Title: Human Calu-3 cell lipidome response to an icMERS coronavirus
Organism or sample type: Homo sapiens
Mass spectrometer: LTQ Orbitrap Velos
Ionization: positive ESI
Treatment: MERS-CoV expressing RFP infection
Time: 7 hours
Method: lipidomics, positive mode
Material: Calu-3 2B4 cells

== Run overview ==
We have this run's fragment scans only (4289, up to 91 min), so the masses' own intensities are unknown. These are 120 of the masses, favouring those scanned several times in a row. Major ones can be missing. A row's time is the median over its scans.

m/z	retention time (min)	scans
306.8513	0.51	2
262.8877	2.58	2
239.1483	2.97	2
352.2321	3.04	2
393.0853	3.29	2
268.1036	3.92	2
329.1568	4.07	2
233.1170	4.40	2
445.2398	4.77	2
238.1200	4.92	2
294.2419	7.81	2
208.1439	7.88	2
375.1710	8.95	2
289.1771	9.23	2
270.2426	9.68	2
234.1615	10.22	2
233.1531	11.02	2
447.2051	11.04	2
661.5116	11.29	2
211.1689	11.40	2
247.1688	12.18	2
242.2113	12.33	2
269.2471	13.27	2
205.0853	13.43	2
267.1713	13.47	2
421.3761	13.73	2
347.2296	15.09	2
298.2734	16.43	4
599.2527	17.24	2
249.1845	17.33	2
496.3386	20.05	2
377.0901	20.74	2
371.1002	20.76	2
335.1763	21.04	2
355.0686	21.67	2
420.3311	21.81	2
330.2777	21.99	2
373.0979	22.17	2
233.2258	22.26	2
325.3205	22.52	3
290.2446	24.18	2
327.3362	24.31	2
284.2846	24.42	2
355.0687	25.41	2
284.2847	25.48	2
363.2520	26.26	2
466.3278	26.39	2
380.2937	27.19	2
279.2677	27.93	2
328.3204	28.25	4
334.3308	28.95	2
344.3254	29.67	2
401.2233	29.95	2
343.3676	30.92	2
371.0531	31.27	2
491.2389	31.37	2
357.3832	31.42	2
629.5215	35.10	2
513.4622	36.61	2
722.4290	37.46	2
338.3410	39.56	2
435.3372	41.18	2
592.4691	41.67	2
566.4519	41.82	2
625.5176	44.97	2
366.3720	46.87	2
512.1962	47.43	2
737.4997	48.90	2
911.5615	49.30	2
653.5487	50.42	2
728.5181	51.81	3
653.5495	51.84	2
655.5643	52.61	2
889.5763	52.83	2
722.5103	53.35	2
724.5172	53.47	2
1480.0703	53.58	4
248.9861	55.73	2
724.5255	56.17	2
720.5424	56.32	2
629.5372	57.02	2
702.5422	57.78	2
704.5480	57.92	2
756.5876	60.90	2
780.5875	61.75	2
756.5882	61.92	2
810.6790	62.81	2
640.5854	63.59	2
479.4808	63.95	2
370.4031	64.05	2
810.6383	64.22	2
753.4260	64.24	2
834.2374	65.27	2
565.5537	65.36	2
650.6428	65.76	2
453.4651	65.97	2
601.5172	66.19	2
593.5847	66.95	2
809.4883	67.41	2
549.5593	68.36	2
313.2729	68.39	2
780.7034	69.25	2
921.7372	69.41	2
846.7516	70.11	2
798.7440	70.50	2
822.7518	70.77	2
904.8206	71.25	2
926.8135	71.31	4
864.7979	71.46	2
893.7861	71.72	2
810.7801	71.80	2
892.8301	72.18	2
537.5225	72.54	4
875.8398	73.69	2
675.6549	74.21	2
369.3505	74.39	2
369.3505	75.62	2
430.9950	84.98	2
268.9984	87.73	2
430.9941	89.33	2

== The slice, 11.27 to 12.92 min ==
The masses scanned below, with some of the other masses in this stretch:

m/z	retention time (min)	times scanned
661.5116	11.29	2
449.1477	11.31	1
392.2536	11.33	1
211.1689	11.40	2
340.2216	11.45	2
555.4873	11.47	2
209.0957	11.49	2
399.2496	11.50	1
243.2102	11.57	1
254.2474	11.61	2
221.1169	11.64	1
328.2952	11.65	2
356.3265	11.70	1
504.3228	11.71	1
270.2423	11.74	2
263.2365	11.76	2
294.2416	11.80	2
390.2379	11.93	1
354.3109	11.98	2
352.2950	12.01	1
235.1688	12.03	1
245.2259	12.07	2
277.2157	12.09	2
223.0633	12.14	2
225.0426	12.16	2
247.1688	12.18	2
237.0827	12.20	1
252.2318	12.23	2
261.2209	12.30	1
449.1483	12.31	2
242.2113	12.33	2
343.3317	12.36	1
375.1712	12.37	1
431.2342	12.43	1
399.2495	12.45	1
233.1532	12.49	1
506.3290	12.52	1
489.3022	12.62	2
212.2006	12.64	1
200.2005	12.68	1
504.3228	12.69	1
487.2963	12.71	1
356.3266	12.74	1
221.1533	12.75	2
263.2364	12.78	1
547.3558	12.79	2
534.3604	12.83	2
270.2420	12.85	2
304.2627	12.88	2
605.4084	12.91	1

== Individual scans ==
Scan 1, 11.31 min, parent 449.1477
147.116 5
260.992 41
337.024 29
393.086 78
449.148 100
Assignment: Losses from the precursor: C4H8 to 393.086. Low-mass fragments fit 147.116 C11H15+. Candidate ion formulas, none certain: C20H25N4O6S+ 0.10. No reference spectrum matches.

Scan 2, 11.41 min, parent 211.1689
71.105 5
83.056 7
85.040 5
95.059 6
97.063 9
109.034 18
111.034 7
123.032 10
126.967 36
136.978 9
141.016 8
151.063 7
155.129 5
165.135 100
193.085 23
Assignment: Composition C13H23O2+; not identified further. This scan alone may not settle the call. Some main peaks are unassigned, so the spectrum may be mixed.

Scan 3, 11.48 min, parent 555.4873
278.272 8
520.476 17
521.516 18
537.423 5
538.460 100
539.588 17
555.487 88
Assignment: Best ion formula, uncertain: C36H63N2O2+. Estimated probability 0.80.
Fragment ions:
- 555.487 = C36H63N2O2+ (precursor)
- 538.460 = C36H60NO2+ loss of NH3
- 520.476 = C36H60N2+•

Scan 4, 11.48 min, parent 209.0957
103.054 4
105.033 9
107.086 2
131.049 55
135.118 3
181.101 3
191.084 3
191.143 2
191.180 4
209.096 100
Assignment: Likely Chalcone, O=C(C=Cc1ccccc1)c1ccccc1 (C15H12O, [M+H]+). Estimated probability 0.86.
Fragment ions:
- 209.096 = C15H13O+ (precursor)
- 191.084 = C15H11+ loss of H2O
- 181.101 = C14H13+ loss of CO
- 131.049 = C9H7O+ loss of C6H6
- 105.033 = C7H5O+ benzoyl
- 103.054 = C8H7+ from *C=Cc1ccccc1
Ranked candidates for C15H12O [M+H]+:
- 0.86 Chalcone, O=C(C=Cc1ccccc1)c1ccccc1
- 0.14 other

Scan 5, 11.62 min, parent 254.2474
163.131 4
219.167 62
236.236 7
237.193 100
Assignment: Composition C16H32NO+; not identified further. This scan alone may not settle the call. Some main peaks are unassigned, so the spectrum may be mixed.

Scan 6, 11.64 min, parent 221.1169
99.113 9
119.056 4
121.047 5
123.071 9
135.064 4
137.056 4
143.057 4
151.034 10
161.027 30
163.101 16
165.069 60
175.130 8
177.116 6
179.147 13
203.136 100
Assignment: Composition C13H17O3+; not identified further. This scan alone may not settle the call. Some main peaks are unassigned, so the spectrum may be mixed.

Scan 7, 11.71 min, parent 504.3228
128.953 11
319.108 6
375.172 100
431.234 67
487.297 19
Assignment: Best ion formula, uncertain: C29H47NO4P+. Estimated probability 0.59.
Fragment ions:
- 487.297 = C29H44O4P+ loss of NH3
- 431.234 = C25H36O4P+ loss of C4H11N
- 375.172 = C21H28O4P+ loss of C8H19N
- 319.108 = C17H20O4P+ loss of C12H27N
Ranked candidates for C29H43O4P [M+NH4]+:
- 0.47 CC(C)(C)c1cc2c(c(C(C)(C)C)c1)OP(=O)(O)Oc1c(cc(C(C)(C)C)cc1C(C)(C)C)C2
- 0.53 other

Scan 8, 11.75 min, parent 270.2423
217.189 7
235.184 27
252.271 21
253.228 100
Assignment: Composition C16H32NO2+; not identified further. This scan alone may not settle the call. Some main peaks are unassigned, so the spectrum may be mixed.

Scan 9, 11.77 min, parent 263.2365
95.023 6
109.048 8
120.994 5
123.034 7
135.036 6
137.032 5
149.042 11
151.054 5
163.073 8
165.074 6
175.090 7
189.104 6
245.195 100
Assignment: Composition C18H31O+; not identified further. This scan alone may not settle the call. Some main peaks are unassigned, so the spectrum may be mixed.

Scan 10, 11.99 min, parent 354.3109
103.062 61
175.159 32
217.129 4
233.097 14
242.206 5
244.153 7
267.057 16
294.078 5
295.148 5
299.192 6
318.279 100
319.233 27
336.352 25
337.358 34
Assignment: Reads as siloxane background ion. This scan alone may not settle the call. Estimated probability 0.93.

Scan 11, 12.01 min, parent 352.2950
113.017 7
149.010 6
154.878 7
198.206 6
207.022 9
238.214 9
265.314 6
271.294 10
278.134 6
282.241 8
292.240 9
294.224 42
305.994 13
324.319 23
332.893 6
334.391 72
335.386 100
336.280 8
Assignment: Best ion formula, uncertain: C20H38N3O2+. This scan alone may not settle the call. Some main peaks are unassigned, so the spectrum may be mixed.

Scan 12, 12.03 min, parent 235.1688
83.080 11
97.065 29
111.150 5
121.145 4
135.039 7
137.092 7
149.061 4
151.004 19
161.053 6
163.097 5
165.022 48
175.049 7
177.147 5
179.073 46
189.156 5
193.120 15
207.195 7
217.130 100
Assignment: Composition C15H23O2+; not identified further. This scan alone may not settle the call. Some main peaks are unassigned, so the spectrum may be mixed.

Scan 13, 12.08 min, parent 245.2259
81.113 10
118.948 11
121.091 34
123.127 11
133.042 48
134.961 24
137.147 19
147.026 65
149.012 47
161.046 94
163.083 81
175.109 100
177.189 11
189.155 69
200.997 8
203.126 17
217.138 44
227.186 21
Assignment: Composition C18H29+; not identified further. This scan alone may not settle the call. Some main peaks are unassigned, so the spectrum may be mixed.

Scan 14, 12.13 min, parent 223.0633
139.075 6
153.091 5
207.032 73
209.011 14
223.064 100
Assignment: Reads as siloxane background ion. Estimated probability 0.95.

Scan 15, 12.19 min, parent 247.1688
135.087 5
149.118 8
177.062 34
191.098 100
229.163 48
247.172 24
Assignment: Composition C16H23O2+; not identified further. This scan alone may not settle the call. Some main peaks are unassigned, so the spectrum may be mixed.

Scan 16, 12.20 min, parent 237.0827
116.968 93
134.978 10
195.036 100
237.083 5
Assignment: Reads as inorganic or metal-containing ion. Estimated probability 0.93.

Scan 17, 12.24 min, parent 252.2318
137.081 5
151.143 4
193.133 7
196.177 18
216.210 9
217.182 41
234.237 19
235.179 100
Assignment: Composition C16H30NO+; not identified further. This ion alone may not settle the call. Some main peaks are unassigned, so the spectrum may be mixed.

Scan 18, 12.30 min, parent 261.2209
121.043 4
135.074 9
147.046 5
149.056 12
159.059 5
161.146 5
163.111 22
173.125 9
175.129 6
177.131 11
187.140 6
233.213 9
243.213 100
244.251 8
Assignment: Composition C18H29O+; not identified further. This scan alone may not settle the call.

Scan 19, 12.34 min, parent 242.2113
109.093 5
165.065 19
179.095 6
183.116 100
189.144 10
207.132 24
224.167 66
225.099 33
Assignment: Composition C14H28NO2+; not identified further. This scan alone may not settle the call. Some main peaks are unassigned, so the spectrum may be mixed.

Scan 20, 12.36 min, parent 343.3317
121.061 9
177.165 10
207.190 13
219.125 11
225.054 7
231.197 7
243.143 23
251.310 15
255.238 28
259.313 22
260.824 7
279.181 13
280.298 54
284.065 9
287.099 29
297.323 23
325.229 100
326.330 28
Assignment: Best ion formula, uncertain: C20H43N2O2+. This scan alone may not settle the call.

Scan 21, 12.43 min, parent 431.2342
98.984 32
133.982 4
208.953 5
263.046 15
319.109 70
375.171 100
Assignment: Losses from the precursor: C4H8 to 375.171. Candidate ion formulas, none certain: C25H36O4P+ 0.13. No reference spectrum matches.

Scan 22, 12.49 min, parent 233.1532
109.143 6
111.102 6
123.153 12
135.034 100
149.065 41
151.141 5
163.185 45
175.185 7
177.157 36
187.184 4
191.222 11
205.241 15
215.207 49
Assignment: Composition C15H21O2+; not identified further. This scan alone may not settle the call. Some main peaks are unassigned, so the spectrum may be mixed.

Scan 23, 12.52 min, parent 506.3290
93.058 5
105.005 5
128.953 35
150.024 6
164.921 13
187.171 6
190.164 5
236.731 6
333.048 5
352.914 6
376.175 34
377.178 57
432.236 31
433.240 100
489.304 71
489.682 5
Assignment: Best ion formula, uncertain: C29H47NO4P+. The selected precursor is its M+2 isotope peak.

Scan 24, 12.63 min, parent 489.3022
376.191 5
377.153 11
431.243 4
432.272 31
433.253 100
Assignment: Best ion formula, uncertain: C29H44O4P+. The selected precursor is its M+2 isotope peak.

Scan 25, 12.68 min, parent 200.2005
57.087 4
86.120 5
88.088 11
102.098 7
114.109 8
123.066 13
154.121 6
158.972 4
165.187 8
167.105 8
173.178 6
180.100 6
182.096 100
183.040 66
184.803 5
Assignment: Best ion formula, uncertain: C12H26NO+. Some main peaks are unassigned, so the spectrum may be mixed.

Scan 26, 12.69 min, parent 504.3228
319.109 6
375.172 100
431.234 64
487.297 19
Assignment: Best ion formula, uncertain: C29H47NO4P+. Estimated probability 0.59.
Fragment ions:
- 487.297 = C29H44O4P+ loss of NH3
- 431.234 = C25H36O4P+ loss of C4H11N
- 375.172 = C21H28O4P+ loss of C8H19N
- 319.109 = C17H20O4P+ loss of C12H27N
Ranked candidates for C29H43O4P [M+NH4]+:
- 0.47 CC(C)(C)c1cc2c(c(C(C)(C)C)c1)OP(=O)(O)Oc1c(cc(C(C)(C)C)cc1C(C)(C)C)C2
- 0.53 other

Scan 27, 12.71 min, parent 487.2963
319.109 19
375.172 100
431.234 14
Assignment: [M+H]+ of C29H43O4P; best candidate, uncertain: CC(C)(C)c1cc2c(c(C(C)(C)C)c1)OP(=O)(O)Oc1c(cc(C(C)(C)C)cc1C(C)(C)C)C2. Estimated probability 0.54.
Fragment ions:
- 431.234 = C25H36O4P+ loss of C4H8
- 375.172 = C21H28O4P+ loss of C8H16
- 319.109 = C17H20O4P+ loss of C12H24
Ranked candidates for C29H43O4P [M+H]+:
- 0.54 CC(C)(C)c1cc2c(c(C(C)(C)C)c1)OP(=O)(O)Oc1c(cc(C(C)(C)C)cc1C(C)(C)C)C2
- 0.04 CC(C)(C)c1ccc2c(C(C)(C)C)c1Cc1c(C(C)(C)C)ccc(c1C(C)(C)C)OP(=O)(O)O2
- 0.04 COP1(=O)Oc2c(cc(C(C)(C)C)cc2C(C)(C)C)-c2cc(C(C)(C)C)cc(C(C)(C)C)c2O1
- 0.04 CC(C)(C)c1cc2c(c(C(C)(C)C)c1)Cc1c(cc(C(C)(C)C)cc1C(C)(C)C)OP(=O)(O)O2
- 0.34 other

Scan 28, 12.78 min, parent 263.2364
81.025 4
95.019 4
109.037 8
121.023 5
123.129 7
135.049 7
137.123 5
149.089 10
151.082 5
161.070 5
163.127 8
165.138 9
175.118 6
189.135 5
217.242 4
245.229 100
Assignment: Best ion formula, uncertain: C18H31O+. This ion alone may not settle the call.

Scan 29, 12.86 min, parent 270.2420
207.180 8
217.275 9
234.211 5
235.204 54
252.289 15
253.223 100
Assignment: Composition C16H32NO2+; not identified further. Some main peaks are unassigned, so the spectrum may be mixed.

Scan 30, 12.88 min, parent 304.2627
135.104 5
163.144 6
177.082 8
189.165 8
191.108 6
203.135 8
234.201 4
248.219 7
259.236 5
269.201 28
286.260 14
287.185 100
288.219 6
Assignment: Composition C20H34NO+; not identified further. This scan alone may not settle the call. Some main peaks are unassigned, so the spectrum may be mixed.

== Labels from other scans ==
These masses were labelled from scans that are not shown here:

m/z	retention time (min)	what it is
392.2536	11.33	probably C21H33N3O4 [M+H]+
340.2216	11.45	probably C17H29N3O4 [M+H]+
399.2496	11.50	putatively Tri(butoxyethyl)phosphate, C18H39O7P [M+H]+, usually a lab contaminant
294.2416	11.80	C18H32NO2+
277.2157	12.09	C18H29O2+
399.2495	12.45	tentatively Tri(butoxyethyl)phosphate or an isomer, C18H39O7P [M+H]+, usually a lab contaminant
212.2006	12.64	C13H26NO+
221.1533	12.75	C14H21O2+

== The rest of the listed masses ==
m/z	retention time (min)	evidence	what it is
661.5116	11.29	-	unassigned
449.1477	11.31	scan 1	unassigned
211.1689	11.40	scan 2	probably C13H23O2+ (the spectrum may be mixed)
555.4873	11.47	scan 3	tentatively C36H63N2O2+
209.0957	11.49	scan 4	likely Chalcone, C15H12O [M+H]+
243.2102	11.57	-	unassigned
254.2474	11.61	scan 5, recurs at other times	probably C16H32NO+ (the spectrum may be mixed) (perhaps background, or a peak's tail)
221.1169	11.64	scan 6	probably C13H17O3+ (the spectrum may be mixed)
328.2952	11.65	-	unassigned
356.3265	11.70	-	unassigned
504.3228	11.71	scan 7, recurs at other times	tentatively C29H47NO4P+ (perhaps background, or a peak's tail)
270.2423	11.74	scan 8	probably C16H32NO2+ (the spectrum may be mixed)
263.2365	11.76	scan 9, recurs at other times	probably C18H31O+ (the spectrum may be mixed) (perhaps background, or a peak's tail)
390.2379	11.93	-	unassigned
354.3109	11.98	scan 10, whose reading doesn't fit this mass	unassigned
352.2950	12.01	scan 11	tentatively C20H38N3O2+ (the spectrum may be mixed)
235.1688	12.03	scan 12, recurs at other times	probably C15H23O2+ (the spectrum may be mixed) (perhaps background, or a peak's tail)
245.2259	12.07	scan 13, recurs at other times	probably C18H29+ (the spectrum may be mixed) (perhaps background, or a peak's tail)
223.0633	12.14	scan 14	probably a siloxane background ion
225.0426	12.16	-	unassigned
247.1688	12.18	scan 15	probably C16H23O2+ (the spectrum may be mixed)
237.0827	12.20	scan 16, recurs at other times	probably an inorganic or metal-containing ion (perhaps background, or a peak's tail)
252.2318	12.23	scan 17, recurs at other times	probably C16H30NO+ (the spectrum may be mixed) (perhaps background, or a peak's tail)
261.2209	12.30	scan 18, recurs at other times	probably C18H29O+ (perhaps background, or a peak's tail)
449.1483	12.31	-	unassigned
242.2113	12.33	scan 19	probably C14H28NO2+ (the spectrum may be mixed)
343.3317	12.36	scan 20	tentatively C20H43N2O2+
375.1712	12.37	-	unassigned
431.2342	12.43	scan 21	unassigned
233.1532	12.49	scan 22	probably C15H21O2+ (the spectrum may be mixed)
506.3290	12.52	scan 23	perhaps an isotope peak of C29H47NO4P+
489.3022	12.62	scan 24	perhaps an isotope peak of C29H44O4P+
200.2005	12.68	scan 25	tentatively C12H26NO+ (the spectrum may be mixed)
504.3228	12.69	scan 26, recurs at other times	tentatively C29H47NO4P+ (perhaps background, or a peak's tail)
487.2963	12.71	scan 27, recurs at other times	tentatively CC(C)(C)c1cc2c(c(C(C)(C)C)c1)OP(=O)(O)Oc1c(cc(C(C)(C)C)cc1C(C)(C)C)C2, C29H43O4P [M+H]+, usually a lab contaminant (perhaps background, or a peak's tail)
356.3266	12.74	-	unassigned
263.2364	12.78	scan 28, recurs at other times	tentatively C18H31O+ (perhaps background, or a peak's tail)
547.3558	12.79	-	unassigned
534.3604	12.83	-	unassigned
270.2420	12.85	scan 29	probably C16H32NO2+ (the spectrum may be mixed)
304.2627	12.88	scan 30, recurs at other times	probably C20H34NO+ (the spectrum may be mixed) (perhaps background, or a peak's tail)
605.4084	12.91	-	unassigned